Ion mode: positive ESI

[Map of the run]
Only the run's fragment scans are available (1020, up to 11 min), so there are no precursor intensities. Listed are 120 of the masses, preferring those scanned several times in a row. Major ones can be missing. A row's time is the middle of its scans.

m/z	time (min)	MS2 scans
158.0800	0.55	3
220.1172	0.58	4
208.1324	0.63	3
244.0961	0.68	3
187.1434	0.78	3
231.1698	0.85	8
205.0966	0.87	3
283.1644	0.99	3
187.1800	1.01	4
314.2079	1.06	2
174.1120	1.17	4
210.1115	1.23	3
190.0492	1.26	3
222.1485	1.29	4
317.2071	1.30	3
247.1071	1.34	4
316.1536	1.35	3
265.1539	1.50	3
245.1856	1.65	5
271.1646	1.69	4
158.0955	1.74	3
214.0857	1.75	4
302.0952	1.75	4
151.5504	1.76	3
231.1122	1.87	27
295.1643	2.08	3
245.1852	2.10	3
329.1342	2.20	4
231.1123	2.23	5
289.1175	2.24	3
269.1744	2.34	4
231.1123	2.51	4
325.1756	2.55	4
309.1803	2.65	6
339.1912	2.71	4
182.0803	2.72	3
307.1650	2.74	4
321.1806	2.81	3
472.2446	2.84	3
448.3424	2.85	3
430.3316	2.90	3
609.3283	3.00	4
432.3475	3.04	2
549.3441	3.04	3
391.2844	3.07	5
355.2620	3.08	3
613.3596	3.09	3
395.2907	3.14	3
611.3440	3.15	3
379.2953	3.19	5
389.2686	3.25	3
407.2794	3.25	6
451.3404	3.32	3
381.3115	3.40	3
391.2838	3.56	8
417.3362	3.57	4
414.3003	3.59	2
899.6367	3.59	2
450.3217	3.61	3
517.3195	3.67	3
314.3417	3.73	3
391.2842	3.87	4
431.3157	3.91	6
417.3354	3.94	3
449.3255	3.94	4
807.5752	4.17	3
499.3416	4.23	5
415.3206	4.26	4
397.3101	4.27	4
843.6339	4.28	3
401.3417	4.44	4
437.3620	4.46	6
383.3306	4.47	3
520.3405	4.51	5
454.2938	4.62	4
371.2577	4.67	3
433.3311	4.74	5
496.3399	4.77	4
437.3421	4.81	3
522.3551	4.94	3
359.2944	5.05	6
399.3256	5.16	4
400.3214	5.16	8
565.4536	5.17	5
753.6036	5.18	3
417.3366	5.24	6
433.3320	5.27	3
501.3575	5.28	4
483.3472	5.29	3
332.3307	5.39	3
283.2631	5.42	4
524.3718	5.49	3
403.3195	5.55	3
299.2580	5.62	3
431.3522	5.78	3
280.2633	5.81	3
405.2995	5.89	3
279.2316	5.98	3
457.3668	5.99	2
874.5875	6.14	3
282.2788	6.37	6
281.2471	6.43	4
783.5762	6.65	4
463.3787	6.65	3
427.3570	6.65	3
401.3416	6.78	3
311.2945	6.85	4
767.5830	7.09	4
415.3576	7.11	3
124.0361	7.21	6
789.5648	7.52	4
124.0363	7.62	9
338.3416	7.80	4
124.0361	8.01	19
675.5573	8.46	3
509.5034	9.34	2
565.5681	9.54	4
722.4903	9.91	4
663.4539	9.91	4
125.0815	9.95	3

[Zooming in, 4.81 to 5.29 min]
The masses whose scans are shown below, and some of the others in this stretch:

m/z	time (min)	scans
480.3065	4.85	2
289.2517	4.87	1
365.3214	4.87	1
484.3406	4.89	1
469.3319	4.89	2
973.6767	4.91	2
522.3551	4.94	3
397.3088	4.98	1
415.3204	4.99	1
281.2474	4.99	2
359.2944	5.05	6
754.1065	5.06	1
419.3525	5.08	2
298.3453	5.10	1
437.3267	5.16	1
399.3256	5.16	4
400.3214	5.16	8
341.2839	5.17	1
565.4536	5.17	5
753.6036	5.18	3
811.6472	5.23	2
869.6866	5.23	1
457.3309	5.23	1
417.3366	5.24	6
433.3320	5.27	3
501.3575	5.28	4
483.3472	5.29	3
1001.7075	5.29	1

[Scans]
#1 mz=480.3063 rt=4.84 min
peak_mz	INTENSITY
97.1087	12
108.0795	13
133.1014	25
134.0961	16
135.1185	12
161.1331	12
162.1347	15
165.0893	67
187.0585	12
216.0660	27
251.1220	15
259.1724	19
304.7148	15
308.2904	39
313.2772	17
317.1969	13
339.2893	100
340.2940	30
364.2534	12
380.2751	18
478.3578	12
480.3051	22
Fragment formulas: 339.2893 C21H39O3+, 133.1014 C10H13+. Fragments are those of a lysophosphatidylethanolamine. Mass fits LPE 18:1, C23H46NO7P, as [M+H]+.

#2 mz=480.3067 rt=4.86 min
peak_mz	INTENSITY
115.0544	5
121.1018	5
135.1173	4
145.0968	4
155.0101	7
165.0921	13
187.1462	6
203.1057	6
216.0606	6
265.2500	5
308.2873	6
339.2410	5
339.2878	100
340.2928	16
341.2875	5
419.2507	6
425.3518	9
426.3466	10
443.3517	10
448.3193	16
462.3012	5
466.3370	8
Fragment formulas: 339.2878 C21H39O3+, 155.0101 C3H8O5P+. [M+H]+ of LPE 18:1, C23H46NO7P (rule-based lipid annotation).

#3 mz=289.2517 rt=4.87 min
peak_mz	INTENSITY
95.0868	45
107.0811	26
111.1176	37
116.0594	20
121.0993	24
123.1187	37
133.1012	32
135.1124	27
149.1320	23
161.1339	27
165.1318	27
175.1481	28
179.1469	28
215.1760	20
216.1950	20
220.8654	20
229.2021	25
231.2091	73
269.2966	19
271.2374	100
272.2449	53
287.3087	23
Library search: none. No formula scored well. By mass alone: 149.1320 C11H17+, 133.1012 C10H13+.

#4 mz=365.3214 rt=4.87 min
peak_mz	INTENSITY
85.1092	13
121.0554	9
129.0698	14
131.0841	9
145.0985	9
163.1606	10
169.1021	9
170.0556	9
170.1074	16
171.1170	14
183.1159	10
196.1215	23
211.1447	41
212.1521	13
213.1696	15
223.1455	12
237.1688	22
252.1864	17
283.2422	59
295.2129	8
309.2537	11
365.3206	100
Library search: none. No formula scored well. By mass alone: 171.1170 C13H15+, 129.0698 C10H9+.

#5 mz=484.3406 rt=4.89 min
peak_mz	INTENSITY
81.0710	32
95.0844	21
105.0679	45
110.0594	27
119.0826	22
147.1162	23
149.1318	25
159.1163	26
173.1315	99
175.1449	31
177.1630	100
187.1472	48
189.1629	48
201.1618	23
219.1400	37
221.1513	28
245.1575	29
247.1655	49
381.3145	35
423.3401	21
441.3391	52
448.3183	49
Ion formula probably C30H46NO4+. A better scan would help confirm this.

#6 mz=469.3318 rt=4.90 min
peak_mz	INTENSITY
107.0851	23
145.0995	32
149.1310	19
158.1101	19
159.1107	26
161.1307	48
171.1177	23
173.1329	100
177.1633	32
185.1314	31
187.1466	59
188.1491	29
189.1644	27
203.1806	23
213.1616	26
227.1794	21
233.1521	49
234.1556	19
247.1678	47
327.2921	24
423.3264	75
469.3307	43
Assigned ions: 423.3264 C29H43O2+, 247.1678 C16H23O2+, 233.1521 C15H21O2+, 187.1466 C14H19+. Ion formula C30H45O4+; adduct and structure open.

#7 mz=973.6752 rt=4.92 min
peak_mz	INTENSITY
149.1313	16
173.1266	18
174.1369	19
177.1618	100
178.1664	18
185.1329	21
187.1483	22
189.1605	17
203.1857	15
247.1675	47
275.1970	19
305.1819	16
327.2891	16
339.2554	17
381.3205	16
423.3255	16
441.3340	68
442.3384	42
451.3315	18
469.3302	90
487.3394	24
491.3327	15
Fragments: 487.3394 C30H47O5+, 469.3302 C30H45O4+, 441.3340 C29H45O3+, 247.1675 C16H23O2+. Ion formula probably C60H93O10+.

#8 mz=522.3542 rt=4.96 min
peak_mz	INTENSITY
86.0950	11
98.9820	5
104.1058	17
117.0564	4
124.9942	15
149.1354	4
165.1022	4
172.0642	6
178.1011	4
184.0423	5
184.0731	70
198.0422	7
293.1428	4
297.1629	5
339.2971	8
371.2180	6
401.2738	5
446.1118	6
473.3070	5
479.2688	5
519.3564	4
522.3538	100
Assigned ions: 371.2180 C16H36O7P+, 184.0731 C5H15NO4P+, 104.1058 C5H14NO+. lysophosphatidylcholine; LPC 18:1; C26H52NO7P; [M+H]+. The chain is known only by its carbons and double bonds.

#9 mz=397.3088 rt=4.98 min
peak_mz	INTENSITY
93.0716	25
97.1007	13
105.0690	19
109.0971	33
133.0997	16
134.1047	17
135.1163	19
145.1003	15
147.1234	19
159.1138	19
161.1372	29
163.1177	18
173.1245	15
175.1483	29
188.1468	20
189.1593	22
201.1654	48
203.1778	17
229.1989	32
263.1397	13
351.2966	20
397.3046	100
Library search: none. No formula scored well. By mass alone: 147.1234 C5H15N4O+, 145.1003 C11H13+, 135.1163 C10H15+, 105.0690 C8H9+, 97.1007 C7H13+.

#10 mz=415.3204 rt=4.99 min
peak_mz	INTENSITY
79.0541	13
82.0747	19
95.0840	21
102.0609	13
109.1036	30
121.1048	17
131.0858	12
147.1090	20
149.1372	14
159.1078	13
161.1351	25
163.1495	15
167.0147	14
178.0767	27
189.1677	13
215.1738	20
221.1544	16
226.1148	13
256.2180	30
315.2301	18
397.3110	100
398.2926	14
Ion formula C27H43O3+; adduct and structure open. Much of the strong signal is not assigned to this ion.

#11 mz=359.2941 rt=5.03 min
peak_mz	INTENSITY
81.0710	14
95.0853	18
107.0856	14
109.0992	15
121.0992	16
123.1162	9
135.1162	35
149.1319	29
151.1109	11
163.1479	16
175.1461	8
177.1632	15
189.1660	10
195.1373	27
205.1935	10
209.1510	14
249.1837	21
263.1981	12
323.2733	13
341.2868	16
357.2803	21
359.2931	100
Fragments: 149.1319 C11H17+, 135.1162 C10H15+. Ion formula C24H39O2+; adduct and structure open. Likely class: Steroids and steroid derivatives.

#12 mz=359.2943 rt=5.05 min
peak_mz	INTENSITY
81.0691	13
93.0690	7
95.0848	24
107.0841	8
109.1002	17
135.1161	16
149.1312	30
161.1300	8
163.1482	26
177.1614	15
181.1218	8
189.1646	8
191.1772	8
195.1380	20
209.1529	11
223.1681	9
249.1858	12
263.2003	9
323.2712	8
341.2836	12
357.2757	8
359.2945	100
Peaks explained: 195.1380 C12H19O2+, 163.1482 C12H19+, 149.1312 C11H17+, 135.1161 C10H15+, 109.1002 C8H13+, 95.0848 C7H11+. [M+H-H2O]+ of C24H40O3; best candidate, uncertain: Lithocholic acid, CC(CCC(=O)O)C1CCC2C3CCC4CC(O)CCC4(C)C3CCC12C.
Chance of each structure for C24H40O3 [M+H-H2O]+:
- Lithocholic acid, CC(CCC(=O)O)C1CCC2C3CCC4CC(O)CCC4(C)C3CCC12C: 52%
- CC(CCC(=O)O)C1CCC2C3CCC4(O)CCCCC4(C)C3CCC12C: 4%
- CC(CCC(=O)O)C1CCC2C3CCC4CCCC(O)C4(C)C3CCC12C: 4%
- not listed: 40%

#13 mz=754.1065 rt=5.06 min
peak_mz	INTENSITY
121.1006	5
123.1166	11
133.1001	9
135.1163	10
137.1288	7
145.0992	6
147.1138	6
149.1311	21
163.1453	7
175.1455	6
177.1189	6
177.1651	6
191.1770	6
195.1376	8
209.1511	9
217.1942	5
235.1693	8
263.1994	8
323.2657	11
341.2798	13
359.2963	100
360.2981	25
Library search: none. No formula scored well. By mass alone: 149.1311 C11H17+, 135.1163 C10H15+, 133.1001 C10H13+, 123.1166 C9H15+, 121.1006 C9H13+.

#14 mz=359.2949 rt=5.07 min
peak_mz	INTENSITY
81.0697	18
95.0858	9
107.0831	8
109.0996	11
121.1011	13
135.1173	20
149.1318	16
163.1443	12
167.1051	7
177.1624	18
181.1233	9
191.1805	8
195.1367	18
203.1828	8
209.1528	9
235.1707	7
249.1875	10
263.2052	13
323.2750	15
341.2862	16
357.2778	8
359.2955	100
Peaks explained: 195.1367 C12H19O2+, 177.1624 C13H21+, 149.1318 C11H17+, 135.1173 C10H15+, 121.1011 C9H13+, 81.0697 C6H9+. Tentatively Lithocholic acid, CC(CCC(=O)O)C1CCC2C3CCC4CC(O)CCC4(C)C3CCC12C or a related isomer (C24H40O3, [M+H-H2O]+).

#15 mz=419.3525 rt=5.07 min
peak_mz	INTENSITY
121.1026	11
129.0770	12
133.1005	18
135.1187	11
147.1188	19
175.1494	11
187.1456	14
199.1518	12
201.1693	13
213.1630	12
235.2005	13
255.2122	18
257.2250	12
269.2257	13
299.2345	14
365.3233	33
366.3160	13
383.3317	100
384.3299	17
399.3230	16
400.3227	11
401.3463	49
Fragment formulas: 257.2250 C19H29+, 213.1630 C16H21+, 133.1005 C10H13+. Ion formula C27H47O3+; adduct and structure open.

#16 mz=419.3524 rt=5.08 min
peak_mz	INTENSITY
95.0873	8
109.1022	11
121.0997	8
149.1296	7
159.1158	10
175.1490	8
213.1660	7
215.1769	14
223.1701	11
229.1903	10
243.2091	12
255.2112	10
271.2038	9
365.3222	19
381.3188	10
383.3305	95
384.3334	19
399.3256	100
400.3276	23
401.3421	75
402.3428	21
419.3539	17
Assigned ions: 401.3421 C27H45O2+, 383.3305 C27H43O+, 243.2091 C18H27+. Ion formula C27H47O3+; adduct and structure open.

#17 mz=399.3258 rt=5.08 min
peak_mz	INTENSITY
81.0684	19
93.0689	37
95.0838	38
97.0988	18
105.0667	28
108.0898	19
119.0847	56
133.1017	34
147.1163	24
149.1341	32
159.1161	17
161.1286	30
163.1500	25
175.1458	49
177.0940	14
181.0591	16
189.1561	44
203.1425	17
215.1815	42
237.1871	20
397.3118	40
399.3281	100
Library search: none. No formula scored well. By mass alone: 159.1161 C12H15+, 147.1163 C11H15+, 119.0847 C9H11+, 93.0689 C7H9+.

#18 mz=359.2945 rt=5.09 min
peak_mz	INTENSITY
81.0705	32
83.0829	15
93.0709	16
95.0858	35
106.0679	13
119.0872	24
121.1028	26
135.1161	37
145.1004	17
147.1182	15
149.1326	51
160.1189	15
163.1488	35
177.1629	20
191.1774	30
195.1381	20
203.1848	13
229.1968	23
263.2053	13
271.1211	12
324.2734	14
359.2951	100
Ion formula C24H39O2+; adduct and structure open.

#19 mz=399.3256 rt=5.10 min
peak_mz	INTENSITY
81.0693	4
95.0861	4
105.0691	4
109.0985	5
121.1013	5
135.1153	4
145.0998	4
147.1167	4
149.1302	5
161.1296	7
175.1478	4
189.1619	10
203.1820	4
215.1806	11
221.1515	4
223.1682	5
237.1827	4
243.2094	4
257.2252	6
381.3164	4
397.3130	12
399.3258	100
Ion formula C27H43O2+; adduct and structure open.

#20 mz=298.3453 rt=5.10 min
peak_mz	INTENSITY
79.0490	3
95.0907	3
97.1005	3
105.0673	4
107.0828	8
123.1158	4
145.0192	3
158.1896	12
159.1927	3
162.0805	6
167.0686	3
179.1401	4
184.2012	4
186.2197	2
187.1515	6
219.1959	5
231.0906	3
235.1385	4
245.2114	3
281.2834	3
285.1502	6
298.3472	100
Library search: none. No formula scored well. By mass alone: 158.1896 C10H24N+, 97.1005 C7H13+.

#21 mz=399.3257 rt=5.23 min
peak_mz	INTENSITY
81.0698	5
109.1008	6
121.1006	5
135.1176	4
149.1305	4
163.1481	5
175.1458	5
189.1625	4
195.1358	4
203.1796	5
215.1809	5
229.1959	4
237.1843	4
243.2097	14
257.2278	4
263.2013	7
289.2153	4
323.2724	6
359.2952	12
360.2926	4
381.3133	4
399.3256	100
Assigned ions: 359.2952 C24H39O2+, 243.2097 C18H27+. Ion formula C27H43O2+; adduct and structure open.

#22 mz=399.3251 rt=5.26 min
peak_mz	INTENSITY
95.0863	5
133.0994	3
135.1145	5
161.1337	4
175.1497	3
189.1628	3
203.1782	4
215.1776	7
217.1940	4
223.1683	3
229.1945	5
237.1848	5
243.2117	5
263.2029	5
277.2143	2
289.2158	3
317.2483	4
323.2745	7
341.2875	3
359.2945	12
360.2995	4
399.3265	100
Assigned product ions: 359.2945 C24H39O2+, 215.1776 C16H23+. Ion formula C27H43O2+; adduct and structure open.

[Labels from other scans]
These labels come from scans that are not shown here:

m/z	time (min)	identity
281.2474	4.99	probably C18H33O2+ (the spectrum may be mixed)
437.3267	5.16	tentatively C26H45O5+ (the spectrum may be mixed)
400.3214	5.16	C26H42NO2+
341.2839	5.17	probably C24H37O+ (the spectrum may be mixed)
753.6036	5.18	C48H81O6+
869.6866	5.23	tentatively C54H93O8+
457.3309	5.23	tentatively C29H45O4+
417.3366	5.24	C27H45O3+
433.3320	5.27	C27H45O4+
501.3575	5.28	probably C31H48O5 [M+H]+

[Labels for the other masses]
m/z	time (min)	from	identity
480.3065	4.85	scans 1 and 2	LPE 18:1, C23H46NO7P [M+H]+
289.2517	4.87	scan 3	unlabelled
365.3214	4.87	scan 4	unlabelled
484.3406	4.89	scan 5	tentatively C30H46NO4+
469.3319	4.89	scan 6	probably C30H45O4+
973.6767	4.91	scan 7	tentatively C60H93O10+
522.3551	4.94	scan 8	LPC 18:1, C26H52NO7P [M+H]+
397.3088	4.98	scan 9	unlabelled
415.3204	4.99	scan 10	probably C27H43O3+ (the spectrum may be mixed)
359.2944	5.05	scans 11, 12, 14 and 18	tentatively Lithocholic acid, C24H40O3 [M+H-H2O]+
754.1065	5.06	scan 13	unlabelled
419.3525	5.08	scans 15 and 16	probably C27H47O3+
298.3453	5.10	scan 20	unlabelled
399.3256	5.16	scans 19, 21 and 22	probably C27H43O2+
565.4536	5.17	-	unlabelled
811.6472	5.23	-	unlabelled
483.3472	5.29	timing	probably [M+H-H2O]+ of the molecule that gives 501.3575 (C31H48O5)
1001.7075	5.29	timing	probably [2M+H]+ of the molecule that gives 501.3575 (C31H48O5)

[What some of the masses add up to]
- At 5.28 min, 3 masses probably come from one molecule, C31H48O5: 501.3575 [M+H]+, 483.3472 [M+H-H2O]+ and 1001.7075 [2M+H]+.